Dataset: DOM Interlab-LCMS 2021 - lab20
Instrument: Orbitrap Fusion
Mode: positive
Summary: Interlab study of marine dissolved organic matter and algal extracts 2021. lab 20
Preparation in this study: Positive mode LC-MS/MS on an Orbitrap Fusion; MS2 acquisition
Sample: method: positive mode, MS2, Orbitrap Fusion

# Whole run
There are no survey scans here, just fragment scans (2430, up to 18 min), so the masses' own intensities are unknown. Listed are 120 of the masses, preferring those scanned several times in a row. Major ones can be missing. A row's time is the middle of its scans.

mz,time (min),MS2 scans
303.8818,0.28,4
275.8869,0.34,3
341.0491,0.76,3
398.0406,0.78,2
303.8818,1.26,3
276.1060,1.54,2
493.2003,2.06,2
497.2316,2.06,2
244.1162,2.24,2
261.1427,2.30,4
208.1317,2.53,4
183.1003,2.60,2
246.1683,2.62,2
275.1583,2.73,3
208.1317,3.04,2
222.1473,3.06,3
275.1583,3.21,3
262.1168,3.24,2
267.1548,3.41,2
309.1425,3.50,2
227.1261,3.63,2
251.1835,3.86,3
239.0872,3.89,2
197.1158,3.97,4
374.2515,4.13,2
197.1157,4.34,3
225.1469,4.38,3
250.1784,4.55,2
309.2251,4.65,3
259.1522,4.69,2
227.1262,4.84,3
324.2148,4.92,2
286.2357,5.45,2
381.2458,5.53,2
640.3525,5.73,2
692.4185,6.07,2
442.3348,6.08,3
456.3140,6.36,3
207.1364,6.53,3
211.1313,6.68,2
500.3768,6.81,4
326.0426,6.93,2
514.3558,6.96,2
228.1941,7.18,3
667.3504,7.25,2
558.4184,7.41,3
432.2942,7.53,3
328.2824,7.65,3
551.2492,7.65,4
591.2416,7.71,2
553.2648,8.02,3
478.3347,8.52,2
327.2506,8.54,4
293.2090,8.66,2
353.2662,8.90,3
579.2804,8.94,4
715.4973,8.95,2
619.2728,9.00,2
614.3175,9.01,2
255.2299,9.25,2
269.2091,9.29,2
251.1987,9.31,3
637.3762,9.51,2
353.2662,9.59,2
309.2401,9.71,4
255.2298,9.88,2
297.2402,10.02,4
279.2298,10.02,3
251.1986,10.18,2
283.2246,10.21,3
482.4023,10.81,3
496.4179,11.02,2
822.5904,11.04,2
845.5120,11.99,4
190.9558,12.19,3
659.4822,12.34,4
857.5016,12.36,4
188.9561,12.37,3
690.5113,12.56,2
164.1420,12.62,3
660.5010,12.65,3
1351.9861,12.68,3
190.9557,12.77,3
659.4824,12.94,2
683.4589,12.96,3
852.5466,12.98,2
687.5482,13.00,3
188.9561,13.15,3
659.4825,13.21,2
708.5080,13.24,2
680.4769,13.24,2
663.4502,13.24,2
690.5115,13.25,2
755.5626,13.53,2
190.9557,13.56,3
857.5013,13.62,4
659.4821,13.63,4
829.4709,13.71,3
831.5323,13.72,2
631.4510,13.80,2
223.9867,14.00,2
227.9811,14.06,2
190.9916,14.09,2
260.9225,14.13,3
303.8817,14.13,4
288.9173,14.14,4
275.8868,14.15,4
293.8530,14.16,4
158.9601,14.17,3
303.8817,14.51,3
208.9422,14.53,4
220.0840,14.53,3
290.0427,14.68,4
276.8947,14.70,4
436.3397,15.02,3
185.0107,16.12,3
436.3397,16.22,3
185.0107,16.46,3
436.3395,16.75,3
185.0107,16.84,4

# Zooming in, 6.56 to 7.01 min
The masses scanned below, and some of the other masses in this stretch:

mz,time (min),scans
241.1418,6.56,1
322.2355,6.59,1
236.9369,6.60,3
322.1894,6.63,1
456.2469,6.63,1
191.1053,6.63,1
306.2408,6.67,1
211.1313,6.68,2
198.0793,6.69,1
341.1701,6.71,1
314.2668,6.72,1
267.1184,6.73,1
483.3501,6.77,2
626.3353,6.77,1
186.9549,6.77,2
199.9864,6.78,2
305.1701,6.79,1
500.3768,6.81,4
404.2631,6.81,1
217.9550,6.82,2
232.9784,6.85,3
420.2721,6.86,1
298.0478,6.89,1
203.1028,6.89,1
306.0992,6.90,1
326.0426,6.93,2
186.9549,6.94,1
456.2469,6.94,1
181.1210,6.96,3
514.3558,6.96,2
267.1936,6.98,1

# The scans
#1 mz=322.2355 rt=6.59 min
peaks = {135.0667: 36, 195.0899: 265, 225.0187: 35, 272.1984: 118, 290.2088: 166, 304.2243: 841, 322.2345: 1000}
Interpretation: Ion C19H32NO3+, likely [M+H]+ of C19H31NO3; structure open. Estimated probability 0.93.
Assigned peaks:
- 272.1984 = C18H26NO+
- 290.2088 = C18H28NO2+ (loss of CH4O)
- 304.2243 = C19H30NO2+ (loss of H2O)
- 322.2345 = C19H32NO3+ (precursor)
Candidates for C19H31NO3 [M+H]+, with the chance of each:
- 9% Penicolinate D, COC(=O)c1ccc(CCCCCCCCCCC(C)O)cn1
- 3% CCCCCCCCC1CCC(O)c2[nH]c(C)c(OC)c(=O)c21
- 88% none of these

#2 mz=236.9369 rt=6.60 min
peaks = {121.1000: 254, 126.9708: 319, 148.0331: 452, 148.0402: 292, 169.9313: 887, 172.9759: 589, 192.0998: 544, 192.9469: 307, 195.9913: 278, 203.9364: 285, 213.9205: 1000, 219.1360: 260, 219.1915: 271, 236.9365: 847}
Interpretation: Reads as inorganic or metal-containing ion. A better scan would help confirm this. Estimated probability 0.78.

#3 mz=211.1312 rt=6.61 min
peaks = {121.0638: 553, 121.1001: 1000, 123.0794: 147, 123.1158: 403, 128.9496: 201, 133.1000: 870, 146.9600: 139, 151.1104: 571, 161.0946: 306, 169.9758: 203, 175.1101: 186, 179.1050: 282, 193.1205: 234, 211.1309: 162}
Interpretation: Composition C12H19O3+; not identified further. Estimated probability 1.00.
Assigned peaks:
- 121.0638 = C8H9O+ (loss of C4H10O2)
- 121.1001 = C9H13+ (loss of C3H6O3)
- 123.0794 = C8H11O+ (loss of C4H8O2)
- 123.1158 = C9H15+ (loss of C3H4O3)
- 133.1000 = C10H13+ (loss of C2H6O3)
- 151.1104 = C10H15O+ (loss of C2H4O2)
- 161.0946 = C11H13O+
- 175.1101 = C12H15O+ (loss of 2 H2O)
- 179.1050 = C11H15O2+ (loss of CH4O)
- 193.1205 = C12H17O2+ (loss of H2O)
- 211.1309 = C12H19O3+ (precursor)

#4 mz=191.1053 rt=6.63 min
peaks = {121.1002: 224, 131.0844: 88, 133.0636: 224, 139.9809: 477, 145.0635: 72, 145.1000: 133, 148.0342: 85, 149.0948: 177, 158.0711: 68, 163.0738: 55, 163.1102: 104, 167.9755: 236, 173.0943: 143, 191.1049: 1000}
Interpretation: Composition C12H15O2+; not identified further. Estimated probability 0.99.
Assigned peaks:
- 121.1002 = C9H13+ (loss of C3H2O2)
- 131.0844 = C10H11+ (loss of C2H4O2)
- 133.0636 = C9H9O+ (loss of C3H6O)
- 145.0635 = C10H9O+ (loss of C2H6O)
- 145.1000 = C11H13+ (loss of CH2O2)
- 149.0948 = C10H13O+ (loss of C2H2O)
- 158.0711 = C11H10O+•
- 163.0738 = C10H11O2+ (loss of C2H4)
- 163.1102 = C11H15O+ (loss of CO)
- 173.0943 = C12H13O+ (loss of H2O)
- 191.1049 = C12H15O2+ (precursor)

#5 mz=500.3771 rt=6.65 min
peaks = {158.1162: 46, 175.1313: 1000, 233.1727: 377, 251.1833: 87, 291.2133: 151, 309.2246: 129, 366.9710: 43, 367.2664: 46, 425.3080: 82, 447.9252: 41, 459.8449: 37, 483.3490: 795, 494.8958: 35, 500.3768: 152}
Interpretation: Tentatively PPG (8), CC(O)COC(C)COC(C)COC(C)COC(C)COC(C)COC(C)COC(C)CO or a related isomer (C24H50O9, [M+NH4]+). Estimated probability 0.56.
Assigned peaks:
- 158.1162 = C8H16NO2+
- 175.1313 = C9H19O3+
- 233.1727 = C12H25O4+
- 251.1833 = C12H27O5+
- 309.2246 = C15H33O6+
- 367.2664 = C18H39O7+
- 425.3080 = C21H45O8+ (loss of C3H9NO)
- 483.3490 = C24H51O9+ (loss of NH3)
- 500.3768 = C24H54NO9+ (precursor)
Candidates for C24H50O9 [M+NH4]+, with the chance of each:
- 32% PPG (8), CC(O)COC(C)COC(C)COC(C)COC(C)COC(C)COC(C)COC(C)CO
- 16% OCCCOCCCOCCCOCCCOCCCOCCCOCCCOCCCO
- 52% none of these

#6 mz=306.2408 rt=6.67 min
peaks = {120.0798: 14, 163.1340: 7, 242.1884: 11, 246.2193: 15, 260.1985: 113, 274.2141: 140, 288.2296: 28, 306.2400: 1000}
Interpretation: Composition C19H32NO2+; not identified further. Estimated probability 1.00.
Assigned peaks:
- 120.0798 = C8H10N+
- 242.1884 = C17H24N+
- 246.2193 = C17H28N+ (loss of C2H4O2)
- 260.1985 = C17H26NO+ (loss of C2H6O)
- 274.2141 = C18H28NO+ (loss of CH4O)
- 288.2296 = C19H30NO+ (loss of H2O)
- 306.2400 = C19H32NO2+ (precursor)

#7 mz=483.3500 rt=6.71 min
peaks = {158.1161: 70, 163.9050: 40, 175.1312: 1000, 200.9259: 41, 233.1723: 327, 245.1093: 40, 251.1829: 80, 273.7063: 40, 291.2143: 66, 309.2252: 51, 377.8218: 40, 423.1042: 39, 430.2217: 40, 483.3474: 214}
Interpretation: Comes out with scan 5, and together they fit one molecule, C24H50O9, as [M+NH4]+ there and [M+H]+ here. That would make the ion C24H51O9+.
Assigned peaks:
- 175.1312 = C9H19O3+
- 233.1723 = C12H25O4+
- 251.1829 = C12H27O5+
- 291.2143 = C15H31O5+
- 309.2252 = C15H33O6+
- 483.3474 = C24H51O9+ (precursor)

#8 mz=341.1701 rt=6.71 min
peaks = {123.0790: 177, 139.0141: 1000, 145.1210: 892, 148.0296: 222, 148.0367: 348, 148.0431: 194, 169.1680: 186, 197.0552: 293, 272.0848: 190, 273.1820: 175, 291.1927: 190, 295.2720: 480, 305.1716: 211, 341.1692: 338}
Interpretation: Fragments with one fitting formula: 169.1680 C10H21N2+, 145.1210 C8H17O2+, 123.0790 C8H11O+.

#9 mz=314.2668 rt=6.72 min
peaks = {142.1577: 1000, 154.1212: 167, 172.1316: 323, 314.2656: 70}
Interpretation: Composition C18H36NO3+; not identified further. Estimated probability 0.99.
Assigned peaks:
- 142.1577 = C9H20N+
- 154.1212 = C9H16NO+
- 172.1316 = C9H18NO2+
- 314.2656 = C18H36NO3+ (precursor)

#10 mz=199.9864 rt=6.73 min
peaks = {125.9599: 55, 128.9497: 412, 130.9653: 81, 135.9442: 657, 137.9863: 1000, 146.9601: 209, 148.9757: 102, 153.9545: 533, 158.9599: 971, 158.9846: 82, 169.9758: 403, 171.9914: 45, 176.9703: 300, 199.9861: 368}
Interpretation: Reads as inorganic or metal-containing ion. Estimated probability 0.80.

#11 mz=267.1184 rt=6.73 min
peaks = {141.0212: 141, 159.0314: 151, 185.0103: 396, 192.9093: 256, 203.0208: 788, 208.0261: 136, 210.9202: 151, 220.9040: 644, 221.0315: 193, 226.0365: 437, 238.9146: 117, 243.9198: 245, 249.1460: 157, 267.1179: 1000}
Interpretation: Best ion formula, uncertain: C12H20NaO5+. The call may need more than this one scan. Some main peaks are unassigned, so the spectrum may be mixed.

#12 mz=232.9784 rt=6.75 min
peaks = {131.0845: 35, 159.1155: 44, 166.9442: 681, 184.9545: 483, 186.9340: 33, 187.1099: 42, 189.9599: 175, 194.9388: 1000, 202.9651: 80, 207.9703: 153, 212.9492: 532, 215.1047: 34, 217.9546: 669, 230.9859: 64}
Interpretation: Reads as inorganic or metal-containing ion. Estimated probability 0.80.

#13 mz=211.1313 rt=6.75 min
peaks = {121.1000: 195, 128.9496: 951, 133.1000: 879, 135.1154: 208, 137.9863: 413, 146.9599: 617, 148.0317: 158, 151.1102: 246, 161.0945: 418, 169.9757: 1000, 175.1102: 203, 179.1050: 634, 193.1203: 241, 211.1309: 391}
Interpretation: Composition C12H19O3+; not identified further.

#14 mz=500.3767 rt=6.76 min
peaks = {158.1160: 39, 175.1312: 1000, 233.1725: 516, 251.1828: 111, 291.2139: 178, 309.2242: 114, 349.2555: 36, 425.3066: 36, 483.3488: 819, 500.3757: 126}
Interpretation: Best ion formula, uncertain: C24H54NO9+. Estimated probability 0.60.
Assigned peaks:
- 175.1312 = C9H19O3+
- 233.1725 = C12H25O4+
- 251.1828 = C12H27O5+
- 309.2242 = C15H33O6+
- 483.3488 = C24H51O9+ (loss of NH3)
- 500.3757 = C24H54NO9+ (precursor)

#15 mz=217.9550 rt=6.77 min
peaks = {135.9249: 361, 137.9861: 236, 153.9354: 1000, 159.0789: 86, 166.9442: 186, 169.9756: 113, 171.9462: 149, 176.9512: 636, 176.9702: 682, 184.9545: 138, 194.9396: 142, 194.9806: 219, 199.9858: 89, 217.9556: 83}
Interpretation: Reads as inorganic or metal-containing ion. Estimated probability 0.80.

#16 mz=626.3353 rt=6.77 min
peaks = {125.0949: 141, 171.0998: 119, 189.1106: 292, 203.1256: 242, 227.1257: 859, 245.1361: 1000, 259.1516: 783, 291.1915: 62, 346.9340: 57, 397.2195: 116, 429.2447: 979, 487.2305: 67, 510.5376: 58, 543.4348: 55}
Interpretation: Fragments with one fitting formula: 171.0998 C9H15O3+, 125.0949 C8H13O+.

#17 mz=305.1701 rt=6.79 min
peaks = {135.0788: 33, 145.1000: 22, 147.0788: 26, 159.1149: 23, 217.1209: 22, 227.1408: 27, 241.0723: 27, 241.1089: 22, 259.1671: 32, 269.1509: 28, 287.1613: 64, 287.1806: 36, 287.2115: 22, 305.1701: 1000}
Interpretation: Fragments with one fitting formula: 135.0788 C9H11O+.

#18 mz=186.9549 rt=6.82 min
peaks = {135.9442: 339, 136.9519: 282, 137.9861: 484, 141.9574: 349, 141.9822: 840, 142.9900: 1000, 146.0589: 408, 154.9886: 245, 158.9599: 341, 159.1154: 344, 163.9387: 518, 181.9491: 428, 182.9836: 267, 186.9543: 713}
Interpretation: Reads as inorganic or metal-containing ion. Estimated probability 0.80.

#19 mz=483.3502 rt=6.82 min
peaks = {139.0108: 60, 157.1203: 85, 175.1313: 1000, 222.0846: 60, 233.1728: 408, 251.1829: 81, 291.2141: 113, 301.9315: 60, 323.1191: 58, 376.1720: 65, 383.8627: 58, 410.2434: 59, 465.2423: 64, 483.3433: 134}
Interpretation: Appears at about the same time as scan 5, and together they fit one molecule, C24H50O9, as [M+NH4]+ there and [M+H]+ here. Tentatively PPG (8), CC(O)COC(C)COC(C)COC(C)COC(C)COC(C)COC(C)COC(C)CO (C24H50O9, [M+H]+). Estimated probability 0.57.
Assigned peaks:
- 157.1203 = C9H17O2+
- 175.1313 = C9H19O3+
- 233.1728 = C12H25O4+
- 251.1829 = C12H27O5+
- 291.2141 = C15H31O5+
- 483.3433 = C24H51O9+ (precursor)

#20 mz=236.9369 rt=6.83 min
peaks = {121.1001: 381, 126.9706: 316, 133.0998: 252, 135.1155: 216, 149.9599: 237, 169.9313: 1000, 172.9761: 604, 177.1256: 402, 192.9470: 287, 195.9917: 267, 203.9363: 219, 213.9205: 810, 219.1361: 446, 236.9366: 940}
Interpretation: Reads as inorganic or metal-containing ion. Estimated probability 0.80.

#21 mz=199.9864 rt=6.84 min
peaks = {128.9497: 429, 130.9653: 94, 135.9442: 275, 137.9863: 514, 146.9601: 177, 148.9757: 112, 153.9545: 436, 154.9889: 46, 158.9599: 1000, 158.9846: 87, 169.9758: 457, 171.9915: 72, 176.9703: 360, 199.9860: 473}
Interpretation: Reads as inorganic or metal-containing ion. Estimated probability 0.80.

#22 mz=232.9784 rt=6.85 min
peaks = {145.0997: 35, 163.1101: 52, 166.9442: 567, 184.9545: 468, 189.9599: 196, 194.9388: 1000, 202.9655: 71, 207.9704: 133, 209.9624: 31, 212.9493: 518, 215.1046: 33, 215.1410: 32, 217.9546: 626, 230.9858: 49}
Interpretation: Reads as inorganic or metal-containing ion. Estimated probability 0.80.

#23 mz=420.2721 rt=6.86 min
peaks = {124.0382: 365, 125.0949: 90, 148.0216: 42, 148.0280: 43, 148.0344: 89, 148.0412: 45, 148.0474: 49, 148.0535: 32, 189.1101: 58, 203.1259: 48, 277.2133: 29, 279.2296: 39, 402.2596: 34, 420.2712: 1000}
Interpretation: Tentative formulas, best first: C24H38NO5+, score 0.76. Under C24H38NO5+: assigned product ions: 402.2596 C24H36NO4+, 279.2296 C18H31O2+, 277.2133 C18H29O2+, 203.1259 C10H19O4+, 189.1101 C9H17O4+, 125.0949 C8H13O+, 124.0382 C6H6NO2+.

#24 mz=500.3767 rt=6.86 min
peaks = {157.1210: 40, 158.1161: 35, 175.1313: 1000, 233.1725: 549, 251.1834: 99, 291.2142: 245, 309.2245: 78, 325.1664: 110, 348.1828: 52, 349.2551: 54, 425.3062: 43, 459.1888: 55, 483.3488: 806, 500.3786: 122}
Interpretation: Tentatively PPG (8), CC(O)COC(C)COC(C)COC(C)COC(C)COC(C)COC(C)COC(C)CO or a related isomer (C24H50O9, [M+NH4]+). Estimated probability 0.56.
Assigned peaks:
- 175.1313 = C9H19O3+
- 233.1725 = C12H25O4+
- 251.1834 = C12H27O5+
- 309.2245 = C15H33O6+
- 425.3062 = C21H45O8+ (loss of C3H9NO)
- 483.3488 = C24H51O9+ (loss of NH3)
- 500.3786 = C24H54NO9+ (precursor)
Candidates for C24H50O9 [M+NH4]+, with the chance of each:
- 31% PPG (8), CC(O)COC(C)COC(C)COC(C)COC(C)COC(C)COC(C)COC(C)CO
- 16% OCCCOCCCOCCCOCCCOCCCOCCCOCCCOCCCO
- 53% none of these

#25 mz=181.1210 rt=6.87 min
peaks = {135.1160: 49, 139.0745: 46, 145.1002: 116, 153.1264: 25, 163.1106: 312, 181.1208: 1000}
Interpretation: Composition C11H17O2+; not identified further. Estimated probability 1.00.
Assigned peaks:
- 135.1160 = C10H15+ (loss of CH2O2)
- 139.0745 = C8H11O2+ (loss of C3H6)
- 145.1002 = C11H13+ (loss of 2 H2O)
- 153.1264 = C10H17O+ (loss of CO)
- 163.1106 = C11H15O+ (loss of H2O)
- 181.1208 = C11H17O2+ (precursor)

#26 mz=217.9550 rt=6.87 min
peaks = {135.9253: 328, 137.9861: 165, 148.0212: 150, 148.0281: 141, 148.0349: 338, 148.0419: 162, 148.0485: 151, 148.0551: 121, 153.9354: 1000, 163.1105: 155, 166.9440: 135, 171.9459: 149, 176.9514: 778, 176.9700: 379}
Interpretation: Reads as inorganic or metal-containing ion. Estimated probability 0.80.

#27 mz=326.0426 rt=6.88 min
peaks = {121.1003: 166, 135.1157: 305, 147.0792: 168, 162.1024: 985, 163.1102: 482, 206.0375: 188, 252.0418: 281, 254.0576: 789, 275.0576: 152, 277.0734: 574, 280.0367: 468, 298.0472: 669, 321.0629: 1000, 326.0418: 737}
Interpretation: Mass differences fit CO to 298.0472, CH2O2 to 280.0367, C2H2O3 to 252.0418. Fragments with one fitting formula: 121.1003 C9H13+.

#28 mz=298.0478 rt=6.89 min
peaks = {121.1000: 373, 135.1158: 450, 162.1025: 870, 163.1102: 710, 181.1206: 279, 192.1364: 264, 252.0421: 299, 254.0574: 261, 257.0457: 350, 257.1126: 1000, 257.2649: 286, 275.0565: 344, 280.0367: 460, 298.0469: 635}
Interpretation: Mass differences fit H2O to 280.0367, CO2 to 254.0574, CH2O2 to 252.0421.

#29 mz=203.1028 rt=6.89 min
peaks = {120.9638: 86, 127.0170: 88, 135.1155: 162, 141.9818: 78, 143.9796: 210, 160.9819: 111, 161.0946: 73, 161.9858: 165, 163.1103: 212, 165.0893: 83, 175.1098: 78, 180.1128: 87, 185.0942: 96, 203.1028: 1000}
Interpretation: Composition C11H16NaO2+; not identified further. Another ion of the same compound would help confirm this.

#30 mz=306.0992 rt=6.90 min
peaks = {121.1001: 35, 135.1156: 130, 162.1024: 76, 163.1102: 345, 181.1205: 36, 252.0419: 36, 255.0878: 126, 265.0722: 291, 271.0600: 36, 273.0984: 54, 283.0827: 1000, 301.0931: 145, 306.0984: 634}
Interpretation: Fragments with one fitting formula: 163.1102 C11H15O+, 135.1156 C10H15+.

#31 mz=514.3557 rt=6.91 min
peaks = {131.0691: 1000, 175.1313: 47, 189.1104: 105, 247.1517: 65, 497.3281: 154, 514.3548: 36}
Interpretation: Best ion formula, uncertain: C24H52NO10+. Estimated probability 0.64.
Assigned peaks:
- 131.0691 = C6H11O3+
- 175.1313 = C9H19O3+
- 189.1104 = C9H17O4+
- 247.1517 = C12H23O5+
- 497.3281 = C24H49O10+ (loss of NH3)
- 514.3548 = C24H52NO10+ (precursor)
Candidates for C24H48O10 [M+NH4]+, with the chance of each:
- 12% CC(O)COC(C)COC(C)COC(C)COC(C)COC(C)COC(C)COC(C)C(=O)O (in silico)
- 88% none of these

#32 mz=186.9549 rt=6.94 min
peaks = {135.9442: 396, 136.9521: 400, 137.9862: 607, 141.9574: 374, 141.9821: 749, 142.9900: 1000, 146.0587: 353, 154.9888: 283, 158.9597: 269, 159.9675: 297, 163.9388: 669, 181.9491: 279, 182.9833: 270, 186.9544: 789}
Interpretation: Reads as inorganic or metal-containing ion. Estimated probability 0.80.

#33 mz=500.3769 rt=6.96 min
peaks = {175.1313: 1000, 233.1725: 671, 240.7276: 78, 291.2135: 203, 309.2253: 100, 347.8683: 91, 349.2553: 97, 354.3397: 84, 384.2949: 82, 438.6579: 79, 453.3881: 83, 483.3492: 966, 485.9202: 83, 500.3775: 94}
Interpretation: Tentatively PPG (8), CC(O)COC(C)COC(C)COC(C)COC(C)COC(C)COC(C)COC(C)CO or a related isomer (C24H50O9, [M+NH4]+). A better scan would help confirm this. Estimated probability 0.56.
Assigned peaks:
- 175.1313 = C9H19O3+
- 233.1725 = C12H25O4+
- 309.2253 = C15H33O6+
- 483.3492 = C24H51O9+ (loss of NH3)
- 500.3775 = C24H54NO9+ (precursor)

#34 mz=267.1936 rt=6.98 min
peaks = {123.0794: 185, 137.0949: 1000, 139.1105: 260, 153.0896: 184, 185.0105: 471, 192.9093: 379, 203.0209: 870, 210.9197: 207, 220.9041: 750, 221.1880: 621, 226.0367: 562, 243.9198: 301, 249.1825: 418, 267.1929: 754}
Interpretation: Ion C16H27O3+, likely [M+H]+ of C16H26O3; structure open. Some main peaks are unassigned, so the spectrum may be mixed.

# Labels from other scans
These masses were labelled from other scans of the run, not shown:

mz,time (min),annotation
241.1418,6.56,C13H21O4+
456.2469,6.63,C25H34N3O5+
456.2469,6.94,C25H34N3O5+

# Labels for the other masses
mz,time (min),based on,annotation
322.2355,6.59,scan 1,probably C19H31NO3 [M+H]+
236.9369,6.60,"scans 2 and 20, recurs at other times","probably an inorganic or metal-containing ion (perhaps background, or a peak's tail)"
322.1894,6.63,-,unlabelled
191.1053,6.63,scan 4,C12H15O2+
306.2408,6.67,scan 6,C19H32NO2+
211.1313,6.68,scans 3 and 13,C12H19O3+
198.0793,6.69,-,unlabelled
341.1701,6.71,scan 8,unlabelled
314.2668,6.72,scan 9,C18H36NO3+
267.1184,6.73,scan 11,tentatively C12H20NaO5+ (the spectrum may be mixed)
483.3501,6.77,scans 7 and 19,"tentatively PPG (8), C24H50O9 [M+H]+, usually a lab contaminant"
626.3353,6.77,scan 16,unlabelled
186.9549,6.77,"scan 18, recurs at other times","probably an inorganic or metal-containing ion (perhaps background, or a peak's tail)"
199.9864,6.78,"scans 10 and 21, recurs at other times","probably an inorganic or metal-containing ion (perhaps background, or a peak's tail)"
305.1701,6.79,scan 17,unlabelled
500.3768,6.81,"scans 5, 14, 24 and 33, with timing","probably [M+NH4]+ of the molecule that gives 483.3501 (tentatively PPG (8)), usually a lab contaminant"
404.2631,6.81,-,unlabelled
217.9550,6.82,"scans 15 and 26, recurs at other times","probably an inorganic or metal-containing ion (perhaps background, or a peak's tail)"
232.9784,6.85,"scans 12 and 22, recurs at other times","probably an inorganic or metal-containing ion (perhaps background, or a peak's tail)"
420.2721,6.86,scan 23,unlabelled
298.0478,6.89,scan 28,unlabelled
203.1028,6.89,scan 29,probably C11H16NaO2+
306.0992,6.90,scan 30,unlabelled
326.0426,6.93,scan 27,unlabelled
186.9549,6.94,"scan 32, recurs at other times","probably an inorganic or metal-containing ion (perhaps background, or a peak's tail)"
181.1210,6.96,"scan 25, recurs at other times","C11H17O2+ (perhaps background, or a peak's tail)"
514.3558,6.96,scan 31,tentatively C24H52NO10+
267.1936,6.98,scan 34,probably C16H26O3 [M+H]+ (the spectrum may be mixed)

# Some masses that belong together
- At 6.77 min, 2 masses probably come from one molecule, tentatively PPG (8) (C24H50O9), usually a lab contaminant: 483.3501 [M+H]+ and 500.3768 [M+NH4]+.